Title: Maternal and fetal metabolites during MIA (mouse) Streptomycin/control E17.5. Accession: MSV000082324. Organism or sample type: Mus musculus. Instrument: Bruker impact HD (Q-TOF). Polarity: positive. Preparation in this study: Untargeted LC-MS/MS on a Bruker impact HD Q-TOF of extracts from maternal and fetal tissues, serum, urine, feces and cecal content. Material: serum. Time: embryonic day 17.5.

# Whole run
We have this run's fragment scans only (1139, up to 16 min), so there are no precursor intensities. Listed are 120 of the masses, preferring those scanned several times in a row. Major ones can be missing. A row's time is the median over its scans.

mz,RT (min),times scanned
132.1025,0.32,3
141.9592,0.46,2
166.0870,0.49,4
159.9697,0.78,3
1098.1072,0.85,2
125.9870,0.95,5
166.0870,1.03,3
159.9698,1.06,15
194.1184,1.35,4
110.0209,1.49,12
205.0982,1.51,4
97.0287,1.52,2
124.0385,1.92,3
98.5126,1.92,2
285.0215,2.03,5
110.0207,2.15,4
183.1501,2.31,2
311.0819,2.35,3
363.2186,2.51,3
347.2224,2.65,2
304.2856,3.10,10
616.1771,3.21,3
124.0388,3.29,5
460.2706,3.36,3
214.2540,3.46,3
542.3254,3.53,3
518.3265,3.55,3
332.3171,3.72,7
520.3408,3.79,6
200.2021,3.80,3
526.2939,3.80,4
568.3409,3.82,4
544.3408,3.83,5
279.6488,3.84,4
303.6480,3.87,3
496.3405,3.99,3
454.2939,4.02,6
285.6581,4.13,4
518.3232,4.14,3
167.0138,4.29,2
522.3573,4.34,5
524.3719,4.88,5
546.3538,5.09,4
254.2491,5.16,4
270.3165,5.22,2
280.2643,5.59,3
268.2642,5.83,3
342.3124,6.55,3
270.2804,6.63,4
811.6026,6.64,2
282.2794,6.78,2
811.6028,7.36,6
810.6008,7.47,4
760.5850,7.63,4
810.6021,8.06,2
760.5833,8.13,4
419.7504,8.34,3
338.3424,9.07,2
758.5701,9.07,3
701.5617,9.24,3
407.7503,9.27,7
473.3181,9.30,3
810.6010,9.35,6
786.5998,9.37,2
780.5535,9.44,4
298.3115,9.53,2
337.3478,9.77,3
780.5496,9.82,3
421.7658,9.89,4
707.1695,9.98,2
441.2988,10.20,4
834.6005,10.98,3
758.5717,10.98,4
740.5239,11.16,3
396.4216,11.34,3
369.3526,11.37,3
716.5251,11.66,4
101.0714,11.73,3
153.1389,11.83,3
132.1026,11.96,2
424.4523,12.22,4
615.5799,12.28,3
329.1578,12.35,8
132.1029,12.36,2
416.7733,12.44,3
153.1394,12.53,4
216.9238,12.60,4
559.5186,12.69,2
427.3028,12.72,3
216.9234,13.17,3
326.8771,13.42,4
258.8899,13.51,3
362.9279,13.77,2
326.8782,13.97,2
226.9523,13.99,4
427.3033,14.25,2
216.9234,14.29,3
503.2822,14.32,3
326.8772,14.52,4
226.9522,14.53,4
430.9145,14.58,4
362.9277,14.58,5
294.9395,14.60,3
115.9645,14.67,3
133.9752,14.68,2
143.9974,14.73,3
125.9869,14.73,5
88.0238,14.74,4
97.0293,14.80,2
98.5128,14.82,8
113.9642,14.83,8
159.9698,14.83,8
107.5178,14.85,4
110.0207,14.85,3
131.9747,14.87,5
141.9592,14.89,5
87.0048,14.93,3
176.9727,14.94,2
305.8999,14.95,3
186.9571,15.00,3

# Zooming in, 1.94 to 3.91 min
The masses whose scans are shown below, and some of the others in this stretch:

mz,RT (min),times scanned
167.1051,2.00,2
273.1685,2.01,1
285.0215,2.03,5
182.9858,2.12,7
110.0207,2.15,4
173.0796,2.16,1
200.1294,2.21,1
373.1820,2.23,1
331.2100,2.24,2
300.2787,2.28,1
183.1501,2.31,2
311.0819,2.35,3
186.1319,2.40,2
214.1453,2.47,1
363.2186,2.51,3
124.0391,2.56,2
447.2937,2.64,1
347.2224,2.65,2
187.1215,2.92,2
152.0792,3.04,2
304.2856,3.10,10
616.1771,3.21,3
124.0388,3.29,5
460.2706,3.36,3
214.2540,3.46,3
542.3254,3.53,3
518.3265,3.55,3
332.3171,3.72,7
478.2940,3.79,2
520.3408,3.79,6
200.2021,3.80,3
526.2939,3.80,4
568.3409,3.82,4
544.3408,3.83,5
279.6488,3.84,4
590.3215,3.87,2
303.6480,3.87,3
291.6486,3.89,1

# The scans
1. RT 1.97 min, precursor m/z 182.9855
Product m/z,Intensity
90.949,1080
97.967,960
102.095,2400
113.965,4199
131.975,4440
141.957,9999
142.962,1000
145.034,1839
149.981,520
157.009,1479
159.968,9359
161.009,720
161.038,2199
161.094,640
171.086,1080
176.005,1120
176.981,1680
Reads as inorganic or metal-containing ion. Estimated probability 0.80.

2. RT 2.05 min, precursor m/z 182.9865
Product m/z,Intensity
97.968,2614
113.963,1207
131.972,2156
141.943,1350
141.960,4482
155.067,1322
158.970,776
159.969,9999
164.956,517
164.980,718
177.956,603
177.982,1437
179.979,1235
Reads as inorganic or metal-containing ion. Estimated probability 0.80.

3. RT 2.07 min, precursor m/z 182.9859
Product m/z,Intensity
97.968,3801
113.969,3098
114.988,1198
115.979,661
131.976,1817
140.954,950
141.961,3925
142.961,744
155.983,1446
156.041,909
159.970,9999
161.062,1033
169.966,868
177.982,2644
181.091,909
Reads as inorganic or metal-containing ion. Estimated probability 0.80.

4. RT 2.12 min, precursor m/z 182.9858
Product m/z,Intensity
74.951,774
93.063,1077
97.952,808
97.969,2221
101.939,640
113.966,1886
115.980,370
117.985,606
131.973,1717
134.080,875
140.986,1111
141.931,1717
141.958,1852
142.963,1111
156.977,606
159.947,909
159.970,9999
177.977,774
Reads as inorganic or metal-containing ion. Estimated probability 0.80.

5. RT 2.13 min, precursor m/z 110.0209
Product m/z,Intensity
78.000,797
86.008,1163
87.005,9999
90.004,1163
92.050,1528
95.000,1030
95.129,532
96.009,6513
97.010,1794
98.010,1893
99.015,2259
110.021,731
No annotation.

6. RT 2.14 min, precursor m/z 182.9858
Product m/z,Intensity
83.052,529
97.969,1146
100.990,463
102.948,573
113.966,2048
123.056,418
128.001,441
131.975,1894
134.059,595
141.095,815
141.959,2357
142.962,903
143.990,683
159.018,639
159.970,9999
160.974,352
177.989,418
Reads as inorganic or metal-containing ion. Estimated probability 0.80.

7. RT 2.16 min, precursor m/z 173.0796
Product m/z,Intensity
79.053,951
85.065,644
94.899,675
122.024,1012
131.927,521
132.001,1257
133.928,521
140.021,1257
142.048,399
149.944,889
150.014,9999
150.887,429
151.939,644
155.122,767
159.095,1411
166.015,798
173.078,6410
Tentative composition C6H14NaO4+. The call may need more than this one scan. Much of the strong signal is not assigned to this ion.

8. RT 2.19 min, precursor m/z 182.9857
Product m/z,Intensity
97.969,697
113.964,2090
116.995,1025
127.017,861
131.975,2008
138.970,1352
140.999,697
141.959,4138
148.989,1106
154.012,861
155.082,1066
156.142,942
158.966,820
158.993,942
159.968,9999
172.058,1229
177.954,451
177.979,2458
Reads as inorganic or metal-containing ion. Estimated probability 0.80.

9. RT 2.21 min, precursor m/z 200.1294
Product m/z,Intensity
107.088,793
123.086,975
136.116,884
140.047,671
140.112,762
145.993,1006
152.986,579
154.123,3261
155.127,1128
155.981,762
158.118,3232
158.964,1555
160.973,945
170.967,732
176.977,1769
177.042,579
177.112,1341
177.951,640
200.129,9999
Tentative composition C10H18NO3+.

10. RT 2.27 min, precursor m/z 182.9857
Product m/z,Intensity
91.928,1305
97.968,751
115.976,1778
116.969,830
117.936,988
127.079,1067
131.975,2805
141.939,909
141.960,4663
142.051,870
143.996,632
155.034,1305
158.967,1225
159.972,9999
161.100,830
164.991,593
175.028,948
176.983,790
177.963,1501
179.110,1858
Reads as inorganic or metal-containing ion. This scan alone may not settle the call. Estimated probability 0.76.

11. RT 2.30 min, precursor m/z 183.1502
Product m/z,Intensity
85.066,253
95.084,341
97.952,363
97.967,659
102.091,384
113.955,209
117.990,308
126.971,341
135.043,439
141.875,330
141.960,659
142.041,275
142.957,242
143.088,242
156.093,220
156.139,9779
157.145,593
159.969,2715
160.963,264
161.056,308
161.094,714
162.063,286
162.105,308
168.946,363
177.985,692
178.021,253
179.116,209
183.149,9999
C10H19N2O+; most likely C10H18N2O as [M+H]+. No structure assigned. Estimated probability 0.86.
Peaks:
- 156.139 C9H18NO+ (loss of HCN)
- 183.149 C10H19N2O+ precursor

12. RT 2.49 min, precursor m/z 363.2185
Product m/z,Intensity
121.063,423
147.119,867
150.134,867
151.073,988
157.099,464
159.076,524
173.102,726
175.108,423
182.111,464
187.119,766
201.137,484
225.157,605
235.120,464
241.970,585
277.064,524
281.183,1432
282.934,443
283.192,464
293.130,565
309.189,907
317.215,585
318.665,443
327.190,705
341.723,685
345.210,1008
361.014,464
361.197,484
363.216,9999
Tentative composition C21H31O5+.

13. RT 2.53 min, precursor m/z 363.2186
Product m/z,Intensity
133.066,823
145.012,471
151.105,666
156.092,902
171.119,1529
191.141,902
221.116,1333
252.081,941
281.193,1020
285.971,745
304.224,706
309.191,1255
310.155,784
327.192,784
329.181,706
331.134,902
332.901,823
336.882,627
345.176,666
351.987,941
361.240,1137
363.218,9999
Composition C21H31O5+; not identified further. This scan alone may not settle the call.

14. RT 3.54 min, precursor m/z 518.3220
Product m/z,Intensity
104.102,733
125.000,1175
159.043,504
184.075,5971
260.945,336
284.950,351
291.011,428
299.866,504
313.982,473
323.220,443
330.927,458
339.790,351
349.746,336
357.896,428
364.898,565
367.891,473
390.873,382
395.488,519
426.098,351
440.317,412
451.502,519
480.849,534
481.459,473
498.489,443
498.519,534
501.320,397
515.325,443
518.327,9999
Tentatively the lipid LPC 18:3 (C26H48NO7P, [M+H]+). Estimated probability 0.58.
Peaks:
- 125.000 C2H6O4P+
- 159.043 C3H12O5P+
- 518.327 C26H49NO7P+ precursor

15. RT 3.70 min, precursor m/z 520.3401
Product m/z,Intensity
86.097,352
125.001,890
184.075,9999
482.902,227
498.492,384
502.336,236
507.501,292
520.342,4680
C26H51NO7P+; most likely C26H50NO7P as [M+H]+. No structure assigned. This scan alone may not settle the call. Estimated probability 0.78.
Peaks:
- 125.001 C2H6O4P+
- 520.342 C26H51NO7P+ precursor

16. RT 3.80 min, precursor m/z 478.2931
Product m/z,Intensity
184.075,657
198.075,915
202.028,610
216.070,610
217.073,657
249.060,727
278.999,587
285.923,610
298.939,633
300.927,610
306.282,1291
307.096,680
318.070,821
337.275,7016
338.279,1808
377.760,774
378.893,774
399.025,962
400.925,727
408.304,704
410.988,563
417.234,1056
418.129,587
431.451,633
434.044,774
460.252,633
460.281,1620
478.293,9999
Tentative composition C23H45NO7P+. Estimated probability 0.80.
Peaks:
- 306.282 C20H36NO+
- 307.096 C12H20O7P+
- 337.275 C21H37O3+
- 460.281 C23H43NO6P+ (loss of H2O)
- 478.293 C23H45NO7P+ precursor

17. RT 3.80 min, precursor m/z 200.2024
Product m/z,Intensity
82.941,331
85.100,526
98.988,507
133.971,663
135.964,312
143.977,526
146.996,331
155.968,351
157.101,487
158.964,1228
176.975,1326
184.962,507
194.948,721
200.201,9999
No confident match or formula.

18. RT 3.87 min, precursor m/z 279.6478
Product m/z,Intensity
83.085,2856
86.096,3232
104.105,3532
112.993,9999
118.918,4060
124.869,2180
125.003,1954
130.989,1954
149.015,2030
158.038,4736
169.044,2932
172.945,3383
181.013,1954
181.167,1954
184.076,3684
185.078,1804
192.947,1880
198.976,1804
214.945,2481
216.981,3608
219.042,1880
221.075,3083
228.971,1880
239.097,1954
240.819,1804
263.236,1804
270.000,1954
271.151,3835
No confident match or formula.

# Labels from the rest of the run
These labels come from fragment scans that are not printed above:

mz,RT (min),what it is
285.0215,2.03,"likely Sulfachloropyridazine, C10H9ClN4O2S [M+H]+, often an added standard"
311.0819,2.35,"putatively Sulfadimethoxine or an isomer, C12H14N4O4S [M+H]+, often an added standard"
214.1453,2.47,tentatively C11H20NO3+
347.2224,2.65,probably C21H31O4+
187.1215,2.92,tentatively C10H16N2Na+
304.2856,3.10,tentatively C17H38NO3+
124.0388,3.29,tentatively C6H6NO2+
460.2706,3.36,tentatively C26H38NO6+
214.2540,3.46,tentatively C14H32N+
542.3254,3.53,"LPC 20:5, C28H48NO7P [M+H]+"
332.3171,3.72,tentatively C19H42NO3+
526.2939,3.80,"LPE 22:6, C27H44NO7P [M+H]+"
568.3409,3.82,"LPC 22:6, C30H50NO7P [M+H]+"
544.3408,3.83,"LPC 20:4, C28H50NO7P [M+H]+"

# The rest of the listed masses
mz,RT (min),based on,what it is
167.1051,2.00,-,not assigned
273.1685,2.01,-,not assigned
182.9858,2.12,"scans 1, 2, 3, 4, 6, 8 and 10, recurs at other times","probably an inorganic or metal-containing ion (perhaps background, or a peak's tail)"
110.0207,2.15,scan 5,not assigned
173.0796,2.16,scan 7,tentatively C6H14NaO4+ (the spectrum may be mixed)
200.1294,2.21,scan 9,tentatively C10H18NO3+
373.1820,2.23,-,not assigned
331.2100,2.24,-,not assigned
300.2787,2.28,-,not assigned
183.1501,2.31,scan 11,probably C10H18N2O [M+H]+
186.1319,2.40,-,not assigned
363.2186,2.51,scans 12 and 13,tentatively C21H31O5+
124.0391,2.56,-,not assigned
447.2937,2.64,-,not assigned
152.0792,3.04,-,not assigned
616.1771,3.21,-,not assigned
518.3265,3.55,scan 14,"tentatively LPC 18:3, C26H48NO7P [M+H]+"
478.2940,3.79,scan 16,tentatively C23H45NO7P+
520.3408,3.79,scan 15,probably C26H50NO7P [M+H]+
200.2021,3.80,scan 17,not assigned
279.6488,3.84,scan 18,not assigned
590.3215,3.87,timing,probably [M+Na]+ of the molecule that gives 568.3409 (LPC 22:6)
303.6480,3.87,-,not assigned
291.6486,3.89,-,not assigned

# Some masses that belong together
- At 3.82 min, 2 masses probably come from one molecule, LPC 22:6 (C30H50NO7P): 568.3409 [M+H]+ and 590.3215 [M+Na]+.